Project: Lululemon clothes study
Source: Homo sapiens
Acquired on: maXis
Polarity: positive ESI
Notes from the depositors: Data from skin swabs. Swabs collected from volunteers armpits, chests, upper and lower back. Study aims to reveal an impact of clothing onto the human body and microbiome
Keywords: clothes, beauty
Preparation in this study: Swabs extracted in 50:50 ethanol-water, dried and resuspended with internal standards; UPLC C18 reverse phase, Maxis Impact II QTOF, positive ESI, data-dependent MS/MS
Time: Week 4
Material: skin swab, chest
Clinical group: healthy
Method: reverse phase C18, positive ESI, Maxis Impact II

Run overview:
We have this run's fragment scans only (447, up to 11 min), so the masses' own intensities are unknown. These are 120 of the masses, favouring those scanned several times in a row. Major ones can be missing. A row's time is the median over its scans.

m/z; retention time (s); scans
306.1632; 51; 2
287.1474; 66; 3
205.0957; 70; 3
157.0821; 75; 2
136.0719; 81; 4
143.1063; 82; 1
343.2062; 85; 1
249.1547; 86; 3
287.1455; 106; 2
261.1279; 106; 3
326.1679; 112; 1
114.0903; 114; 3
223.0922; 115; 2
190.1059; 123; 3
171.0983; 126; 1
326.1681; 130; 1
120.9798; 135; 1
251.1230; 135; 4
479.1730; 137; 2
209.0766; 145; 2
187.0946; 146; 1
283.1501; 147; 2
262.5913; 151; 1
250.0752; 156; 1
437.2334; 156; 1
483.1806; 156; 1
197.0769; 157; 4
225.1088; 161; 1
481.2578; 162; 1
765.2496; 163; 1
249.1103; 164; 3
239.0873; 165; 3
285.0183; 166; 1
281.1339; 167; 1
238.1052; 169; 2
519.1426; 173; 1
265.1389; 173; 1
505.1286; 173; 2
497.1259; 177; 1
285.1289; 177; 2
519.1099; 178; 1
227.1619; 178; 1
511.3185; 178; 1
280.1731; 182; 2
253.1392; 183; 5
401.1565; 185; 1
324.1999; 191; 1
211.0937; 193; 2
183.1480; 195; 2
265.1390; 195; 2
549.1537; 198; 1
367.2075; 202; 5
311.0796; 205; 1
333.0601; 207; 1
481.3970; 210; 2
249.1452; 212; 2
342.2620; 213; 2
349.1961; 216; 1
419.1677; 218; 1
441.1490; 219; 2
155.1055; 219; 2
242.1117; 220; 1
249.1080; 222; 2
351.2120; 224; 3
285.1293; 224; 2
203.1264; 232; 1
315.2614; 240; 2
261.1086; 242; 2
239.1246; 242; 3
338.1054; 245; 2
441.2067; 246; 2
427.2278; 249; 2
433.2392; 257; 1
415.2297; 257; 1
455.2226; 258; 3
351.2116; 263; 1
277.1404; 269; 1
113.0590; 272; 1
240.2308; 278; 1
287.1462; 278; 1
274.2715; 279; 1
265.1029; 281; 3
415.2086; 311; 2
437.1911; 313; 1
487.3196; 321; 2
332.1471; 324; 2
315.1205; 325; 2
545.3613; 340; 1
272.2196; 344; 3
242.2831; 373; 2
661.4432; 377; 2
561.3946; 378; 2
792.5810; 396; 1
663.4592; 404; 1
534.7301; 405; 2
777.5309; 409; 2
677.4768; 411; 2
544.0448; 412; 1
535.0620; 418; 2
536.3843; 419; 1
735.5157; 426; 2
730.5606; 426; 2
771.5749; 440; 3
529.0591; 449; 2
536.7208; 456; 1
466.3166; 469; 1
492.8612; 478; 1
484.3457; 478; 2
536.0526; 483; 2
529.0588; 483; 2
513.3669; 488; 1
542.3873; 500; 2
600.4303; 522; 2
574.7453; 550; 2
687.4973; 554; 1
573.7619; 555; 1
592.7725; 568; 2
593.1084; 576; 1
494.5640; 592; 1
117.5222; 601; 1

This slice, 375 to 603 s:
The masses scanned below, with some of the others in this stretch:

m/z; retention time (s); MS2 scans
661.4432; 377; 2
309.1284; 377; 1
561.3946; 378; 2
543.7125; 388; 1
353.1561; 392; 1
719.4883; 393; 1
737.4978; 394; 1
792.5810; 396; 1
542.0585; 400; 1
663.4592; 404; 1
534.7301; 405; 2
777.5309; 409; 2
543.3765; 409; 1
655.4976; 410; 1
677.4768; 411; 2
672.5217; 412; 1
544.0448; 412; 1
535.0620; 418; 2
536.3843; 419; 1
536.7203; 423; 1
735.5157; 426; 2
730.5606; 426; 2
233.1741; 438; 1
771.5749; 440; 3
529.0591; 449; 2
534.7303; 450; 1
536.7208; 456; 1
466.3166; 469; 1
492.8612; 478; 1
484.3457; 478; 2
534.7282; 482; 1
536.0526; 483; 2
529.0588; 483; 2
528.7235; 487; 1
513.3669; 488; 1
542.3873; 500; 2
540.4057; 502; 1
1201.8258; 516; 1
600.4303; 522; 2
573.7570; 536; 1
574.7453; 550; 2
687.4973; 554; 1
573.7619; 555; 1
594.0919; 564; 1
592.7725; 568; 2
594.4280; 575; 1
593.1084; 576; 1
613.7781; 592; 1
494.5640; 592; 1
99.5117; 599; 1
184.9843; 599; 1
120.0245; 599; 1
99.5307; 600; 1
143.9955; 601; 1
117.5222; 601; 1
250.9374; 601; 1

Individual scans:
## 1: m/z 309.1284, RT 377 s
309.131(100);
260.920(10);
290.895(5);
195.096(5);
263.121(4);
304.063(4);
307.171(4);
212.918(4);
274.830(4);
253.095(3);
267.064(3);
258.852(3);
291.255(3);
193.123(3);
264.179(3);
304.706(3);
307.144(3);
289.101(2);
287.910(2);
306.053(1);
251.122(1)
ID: Tentative composition C14H22NaO6+. Another ion of the same compound would help confirm this.

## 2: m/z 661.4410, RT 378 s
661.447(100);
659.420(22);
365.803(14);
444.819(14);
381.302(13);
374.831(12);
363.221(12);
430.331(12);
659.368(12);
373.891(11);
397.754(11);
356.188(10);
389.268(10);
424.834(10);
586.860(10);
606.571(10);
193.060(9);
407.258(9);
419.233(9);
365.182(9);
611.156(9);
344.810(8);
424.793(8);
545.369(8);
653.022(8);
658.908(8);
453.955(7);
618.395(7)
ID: Tentative composition C33H66NaO11+. Another ion of the same compound would help confirm this. Much of the strong signal is not assigned to this ion.

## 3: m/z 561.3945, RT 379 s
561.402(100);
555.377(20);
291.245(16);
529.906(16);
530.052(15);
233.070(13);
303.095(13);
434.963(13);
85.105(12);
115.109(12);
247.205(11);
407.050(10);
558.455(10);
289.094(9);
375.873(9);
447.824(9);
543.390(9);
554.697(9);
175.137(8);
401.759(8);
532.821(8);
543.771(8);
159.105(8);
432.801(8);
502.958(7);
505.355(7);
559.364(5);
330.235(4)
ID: Tentative composition C28H58NaO9+. Another ion of the same compound would help confirm this. Much of the strong signal is not assigned to this ion.

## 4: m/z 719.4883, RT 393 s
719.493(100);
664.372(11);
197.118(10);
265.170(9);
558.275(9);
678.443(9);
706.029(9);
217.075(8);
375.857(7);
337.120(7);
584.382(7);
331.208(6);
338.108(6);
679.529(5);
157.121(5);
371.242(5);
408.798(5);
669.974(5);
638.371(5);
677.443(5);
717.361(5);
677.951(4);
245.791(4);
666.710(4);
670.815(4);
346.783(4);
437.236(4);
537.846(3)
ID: Ion formula C36H72NaO12+; adduct and structure open. Another ion of the same compound would help confirm this.

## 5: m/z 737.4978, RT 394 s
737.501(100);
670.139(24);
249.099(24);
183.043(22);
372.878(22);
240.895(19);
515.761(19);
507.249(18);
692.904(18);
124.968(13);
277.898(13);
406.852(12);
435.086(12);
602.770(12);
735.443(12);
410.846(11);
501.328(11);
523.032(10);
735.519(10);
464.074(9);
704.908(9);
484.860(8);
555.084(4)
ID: Tentative composition C36H74NaO13+. Another ion of the same compound would help confirm this.

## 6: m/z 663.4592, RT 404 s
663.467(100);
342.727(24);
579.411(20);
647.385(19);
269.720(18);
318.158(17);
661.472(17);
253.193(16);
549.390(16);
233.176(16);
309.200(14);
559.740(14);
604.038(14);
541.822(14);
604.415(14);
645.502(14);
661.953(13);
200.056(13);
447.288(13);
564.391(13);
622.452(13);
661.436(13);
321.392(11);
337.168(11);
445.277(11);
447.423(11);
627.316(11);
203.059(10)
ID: Tentative composition C33H68NaO11+. Another ion of the same compound would help confirm this. Much of the strong signal is not assigned to this ion.

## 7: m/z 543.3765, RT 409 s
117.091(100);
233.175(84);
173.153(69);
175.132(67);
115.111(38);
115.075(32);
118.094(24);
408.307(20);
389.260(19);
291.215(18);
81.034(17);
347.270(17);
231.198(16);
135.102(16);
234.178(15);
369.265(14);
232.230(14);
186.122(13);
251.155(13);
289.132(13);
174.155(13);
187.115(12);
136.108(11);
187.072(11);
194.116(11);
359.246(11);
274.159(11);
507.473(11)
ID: Formula candidates: C32H51N2O5+, score 0.21. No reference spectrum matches.

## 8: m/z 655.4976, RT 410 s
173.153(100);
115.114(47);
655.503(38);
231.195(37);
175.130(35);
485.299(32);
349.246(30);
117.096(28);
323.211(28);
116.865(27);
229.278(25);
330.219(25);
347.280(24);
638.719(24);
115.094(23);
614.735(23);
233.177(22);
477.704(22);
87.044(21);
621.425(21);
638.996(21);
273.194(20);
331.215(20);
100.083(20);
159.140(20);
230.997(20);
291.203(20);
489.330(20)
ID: Ion formula C34H71O11+; adduct and structure open. A better scan would help confirm this. Much of the strong signal is not assigned to this ion.

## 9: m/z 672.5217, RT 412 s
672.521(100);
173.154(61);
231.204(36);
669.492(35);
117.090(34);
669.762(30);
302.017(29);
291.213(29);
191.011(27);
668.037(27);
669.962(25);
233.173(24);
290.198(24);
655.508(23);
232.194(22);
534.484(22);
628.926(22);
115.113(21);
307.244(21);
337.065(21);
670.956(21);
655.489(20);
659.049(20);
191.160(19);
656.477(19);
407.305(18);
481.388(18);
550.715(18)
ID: Formula candidates: C38H74NO6S+, score 0.10. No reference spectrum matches.

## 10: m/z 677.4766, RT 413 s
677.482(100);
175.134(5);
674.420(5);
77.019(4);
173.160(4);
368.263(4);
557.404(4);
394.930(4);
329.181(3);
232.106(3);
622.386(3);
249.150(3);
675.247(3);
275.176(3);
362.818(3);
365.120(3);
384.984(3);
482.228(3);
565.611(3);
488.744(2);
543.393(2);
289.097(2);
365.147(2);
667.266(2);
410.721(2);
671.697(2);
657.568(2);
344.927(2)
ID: Tentative composition C34H70NaO11+. Another ion of the same compound would help confirm this.

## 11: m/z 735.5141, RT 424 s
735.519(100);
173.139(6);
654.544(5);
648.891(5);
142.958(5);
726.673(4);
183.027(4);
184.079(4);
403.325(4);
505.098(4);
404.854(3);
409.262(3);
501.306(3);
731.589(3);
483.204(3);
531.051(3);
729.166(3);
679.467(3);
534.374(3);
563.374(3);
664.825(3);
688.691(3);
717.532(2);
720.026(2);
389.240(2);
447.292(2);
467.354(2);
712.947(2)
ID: Tentative composition C37H76NaO12+. Another ion of the same compound would help confirm this.

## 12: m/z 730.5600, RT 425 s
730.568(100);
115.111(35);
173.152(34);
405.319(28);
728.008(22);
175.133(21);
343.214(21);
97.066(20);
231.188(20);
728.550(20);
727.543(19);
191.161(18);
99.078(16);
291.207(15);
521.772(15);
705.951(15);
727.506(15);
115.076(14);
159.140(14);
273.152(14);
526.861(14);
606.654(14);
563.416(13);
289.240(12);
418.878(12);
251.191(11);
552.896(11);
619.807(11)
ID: Tentative composition C37H80NO12+. A better scan would help confirm this.

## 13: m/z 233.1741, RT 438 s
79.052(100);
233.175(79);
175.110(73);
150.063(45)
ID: Tentative composition C12H25O4+. Possibly formed in the source.

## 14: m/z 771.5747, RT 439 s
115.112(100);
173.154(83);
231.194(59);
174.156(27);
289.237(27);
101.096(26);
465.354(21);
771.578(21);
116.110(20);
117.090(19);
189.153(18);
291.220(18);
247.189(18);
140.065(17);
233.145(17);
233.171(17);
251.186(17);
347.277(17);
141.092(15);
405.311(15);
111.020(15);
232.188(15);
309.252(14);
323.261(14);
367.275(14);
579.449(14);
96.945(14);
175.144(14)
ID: C40H83O13+; most likely C40H82O13 as [M+H]+. No structure assigned. A better scan would help confirm this.
Peak assignments: 101.096 C6H13O+; 115.112 C7H15O+; 117.090 C6H13O2+; 141.092 C8H13O2+; 173.154 C10H21O2+; 231.194 C13H27O3+; 247.189 C13H27O4+; 251.186 C12H27O5+; 289.237 C16H33O4+; 291.220 C15H31O5+; 323.261 C20H35O3+; 405.311 C29H41O+; 579.449 C31H63O9+; 771.578 precursor
Structure candidates for C40H82O13 [M+H]+, most likely first: CCCCOC(C)COC(C)COC(C)COC(C)COC(C)COC(C)COC(C)COC(C)COC(C)COC(C)COC(C)COC(C)CO (0.10); CCCCOCC(C)OCC(C)OCC(C)OCC(C)OCC(C)OCC(C)OCC(C)OCC(C)OCC(C)OCC(C)OCC(C)OCC(C)O (0.09); not listed (0.81)

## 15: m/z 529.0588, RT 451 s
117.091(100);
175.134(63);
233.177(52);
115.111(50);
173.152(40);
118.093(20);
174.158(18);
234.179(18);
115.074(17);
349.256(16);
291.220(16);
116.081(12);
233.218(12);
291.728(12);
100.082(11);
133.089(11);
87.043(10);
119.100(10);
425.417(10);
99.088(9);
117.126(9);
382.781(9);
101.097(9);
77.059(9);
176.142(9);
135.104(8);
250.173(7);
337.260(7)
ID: Fragments with one fitting formula: 117.126 C7H17O+, 87.043 C4H7O2+, 77.059 C3H9O2+. No formula scored well. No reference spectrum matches.

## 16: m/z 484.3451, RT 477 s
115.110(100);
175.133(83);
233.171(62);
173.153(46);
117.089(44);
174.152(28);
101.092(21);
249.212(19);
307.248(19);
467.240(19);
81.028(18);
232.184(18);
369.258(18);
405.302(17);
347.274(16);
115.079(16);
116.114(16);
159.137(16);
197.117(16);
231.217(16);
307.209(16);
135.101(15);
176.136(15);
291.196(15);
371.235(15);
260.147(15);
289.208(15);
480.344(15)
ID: C23H50NO9+; most likely C23H46O9 as [M+NH4]+. No structure assigned. A better scan would help confirm this.
Peak assignments: 115.110 C7H15O+; 117.089 C6H13O2+; 135.101 C6H15O3+; 159.137 C9H19O2+; 173.153 C10H21O2+; 175.133 C9H19O3+; 197.117 C11H17O3+; 260.147 C12H22NO5+; 307.209 C15H31O6+; 307.248 C16H35O5+

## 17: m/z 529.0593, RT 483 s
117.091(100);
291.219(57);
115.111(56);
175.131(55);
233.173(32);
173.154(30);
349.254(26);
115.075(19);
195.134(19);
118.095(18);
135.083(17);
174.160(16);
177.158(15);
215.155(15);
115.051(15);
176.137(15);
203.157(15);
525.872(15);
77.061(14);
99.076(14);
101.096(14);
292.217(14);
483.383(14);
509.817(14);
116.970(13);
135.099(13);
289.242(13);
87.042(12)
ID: Fragments with one fitting formula: 174.160 C8H20N3O+, 87.042 C4H7O2+, 77.061 C3H9O2+. No formula scored well. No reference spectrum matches.

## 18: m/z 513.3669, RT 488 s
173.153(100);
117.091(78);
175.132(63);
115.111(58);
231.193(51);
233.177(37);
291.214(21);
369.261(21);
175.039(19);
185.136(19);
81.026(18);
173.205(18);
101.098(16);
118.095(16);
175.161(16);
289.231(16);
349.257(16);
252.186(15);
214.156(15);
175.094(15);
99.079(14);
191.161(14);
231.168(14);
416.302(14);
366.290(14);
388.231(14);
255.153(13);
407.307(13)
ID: Fragments with one fitting formula: 101.098 C6H13O+. No formula scored well. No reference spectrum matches.

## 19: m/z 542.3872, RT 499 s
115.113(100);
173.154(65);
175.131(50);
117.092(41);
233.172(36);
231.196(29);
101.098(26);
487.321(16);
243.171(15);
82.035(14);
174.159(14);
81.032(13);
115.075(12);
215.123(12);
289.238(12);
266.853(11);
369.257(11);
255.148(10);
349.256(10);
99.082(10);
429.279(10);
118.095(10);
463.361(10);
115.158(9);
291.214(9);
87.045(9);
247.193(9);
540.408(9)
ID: Fragments with one fitting formula: 101.098 C6H13O+, 87.045 C4H7O2+. No formula scored well. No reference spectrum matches.

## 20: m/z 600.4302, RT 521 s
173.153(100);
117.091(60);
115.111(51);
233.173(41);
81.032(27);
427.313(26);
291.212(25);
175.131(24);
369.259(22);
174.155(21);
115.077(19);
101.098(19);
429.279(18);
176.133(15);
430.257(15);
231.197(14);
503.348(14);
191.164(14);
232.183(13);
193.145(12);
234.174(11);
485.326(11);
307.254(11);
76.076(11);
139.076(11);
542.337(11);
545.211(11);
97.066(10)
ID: Fragments with one fitting formula: 115.077 C6H11O2+, 76.076 C3H10NO+. No formula scored well. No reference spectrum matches.

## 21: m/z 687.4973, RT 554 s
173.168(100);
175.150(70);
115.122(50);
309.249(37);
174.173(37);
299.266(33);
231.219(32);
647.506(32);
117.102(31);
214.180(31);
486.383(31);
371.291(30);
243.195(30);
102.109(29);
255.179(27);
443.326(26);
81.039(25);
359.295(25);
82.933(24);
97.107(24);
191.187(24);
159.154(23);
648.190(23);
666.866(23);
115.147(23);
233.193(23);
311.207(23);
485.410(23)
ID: Fragments with one fitting formula: 117.102 C5H13N2O+, 115.147 C8H19+, 115.122 C6H15N2+. No formula scored well. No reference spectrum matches.

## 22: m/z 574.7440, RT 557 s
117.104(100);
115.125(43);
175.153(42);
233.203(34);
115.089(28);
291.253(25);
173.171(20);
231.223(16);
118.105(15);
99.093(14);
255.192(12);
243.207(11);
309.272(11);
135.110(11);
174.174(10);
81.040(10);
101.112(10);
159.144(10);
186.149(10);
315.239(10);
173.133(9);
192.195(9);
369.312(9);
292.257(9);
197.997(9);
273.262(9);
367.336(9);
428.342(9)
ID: Fragments with one fitting formula: 117.104 C5H13N2O+, 99.093 C5H11N2+. No formula scored well. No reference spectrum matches.

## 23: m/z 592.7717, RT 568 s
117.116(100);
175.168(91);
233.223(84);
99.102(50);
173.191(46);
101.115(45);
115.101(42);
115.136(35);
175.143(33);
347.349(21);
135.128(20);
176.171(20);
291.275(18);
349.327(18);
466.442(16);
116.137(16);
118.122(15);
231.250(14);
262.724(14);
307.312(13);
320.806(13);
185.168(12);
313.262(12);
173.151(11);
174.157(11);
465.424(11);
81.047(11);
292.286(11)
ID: Fragments with one fitting formula: 173.191 C11H25O+, 118.122 C6H16NO+. No formula scored well. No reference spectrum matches.

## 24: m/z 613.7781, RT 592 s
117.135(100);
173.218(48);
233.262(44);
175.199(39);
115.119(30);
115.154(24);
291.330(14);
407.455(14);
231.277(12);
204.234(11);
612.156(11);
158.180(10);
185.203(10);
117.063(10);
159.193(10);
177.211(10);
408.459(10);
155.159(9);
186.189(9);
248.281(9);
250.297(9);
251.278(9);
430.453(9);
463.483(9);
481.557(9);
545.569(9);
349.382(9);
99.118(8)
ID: Fragments with one fitting formula: 99.118 C7H15+. No formula scored well. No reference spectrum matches.

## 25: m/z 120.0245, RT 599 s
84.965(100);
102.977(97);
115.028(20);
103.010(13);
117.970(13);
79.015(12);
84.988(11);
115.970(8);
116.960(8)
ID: Likely inorganic or metal-containing ion. A better scan would help confirm this.

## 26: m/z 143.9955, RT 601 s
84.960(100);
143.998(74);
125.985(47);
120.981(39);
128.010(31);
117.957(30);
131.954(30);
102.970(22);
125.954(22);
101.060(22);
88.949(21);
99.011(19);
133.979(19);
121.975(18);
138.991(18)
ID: Likely inorganic or metal-containing ion. A better scan would help confirm this.

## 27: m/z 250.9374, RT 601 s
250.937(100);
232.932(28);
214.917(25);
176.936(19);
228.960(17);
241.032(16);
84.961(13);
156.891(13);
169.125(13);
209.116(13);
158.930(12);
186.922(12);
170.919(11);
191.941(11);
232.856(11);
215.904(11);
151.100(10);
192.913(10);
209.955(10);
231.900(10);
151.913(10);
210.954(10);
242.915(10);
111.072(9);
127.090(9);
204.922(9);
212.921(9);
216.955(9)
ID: Likely inorganic or metal-containing ion. A better scan would help confirm this.

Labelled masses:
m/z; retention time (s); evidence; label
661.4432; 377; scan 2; tentatively C33H66NaO11+ (the spectrum may be mixed)
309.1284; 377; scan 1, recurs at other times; tentatively C14H22NaO6+ (perhaps background, or a peak's tail)
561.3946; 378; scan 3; tentatively C28H58NaO9+ (the spectrum may be mixed)
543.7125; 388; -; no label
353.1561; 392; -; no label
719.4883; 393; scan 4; probably C36H72NaO12+
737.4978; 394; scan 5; tentatively C36H74NaO13+
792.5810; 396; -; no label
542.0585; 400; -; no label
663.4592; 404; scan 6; tentatively C33H68NaO11+ (the spectrum may be mixed)
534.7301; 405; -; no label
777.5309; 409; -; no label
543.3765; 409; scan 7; no label
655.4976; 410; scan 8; probably C34H71O11+ (the spectrum may be mixed)
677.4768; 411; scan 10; tentatively C34H70NaO11+
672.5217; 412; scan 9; no label
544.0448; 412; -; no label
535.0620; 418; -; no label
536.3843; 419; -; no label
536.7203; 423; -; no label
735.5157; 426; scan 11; tentatively C37H76NaO12+
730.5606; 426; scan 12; tentatively C37H80NO12+
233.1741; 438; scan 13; tentatively C12H25O4+
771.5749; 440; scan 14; probably C40H82O13 [M+H]+
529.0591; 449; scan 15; no label
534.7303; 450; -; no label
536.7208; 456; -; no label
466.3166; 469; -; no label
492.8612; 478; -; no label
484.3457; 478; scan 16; probably C23H46O9 [M+NH4]+
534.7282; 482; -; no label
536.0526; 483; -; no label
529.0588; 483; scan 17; no label
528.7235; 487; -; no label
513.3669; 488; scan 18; no label
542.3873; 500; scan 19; no label
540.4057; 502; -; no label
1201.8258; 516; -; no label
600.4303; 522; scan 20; no label
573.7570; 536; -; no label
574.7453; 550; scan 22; no label
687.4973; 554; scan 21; no label
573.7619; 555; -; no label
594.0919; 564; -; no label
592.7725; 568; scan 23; no label
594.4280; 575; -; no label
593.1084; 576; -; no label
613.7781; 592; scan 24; no label
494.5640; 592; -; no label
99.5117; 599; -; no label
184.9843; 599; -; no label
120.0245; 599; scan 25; probably an inorganic or metal-containing ion
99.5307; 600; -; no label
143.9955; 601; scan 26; probably an inorganic or metal-containing ion
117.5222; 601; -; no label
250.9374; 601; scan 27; probably an inorganic or metal-containing ion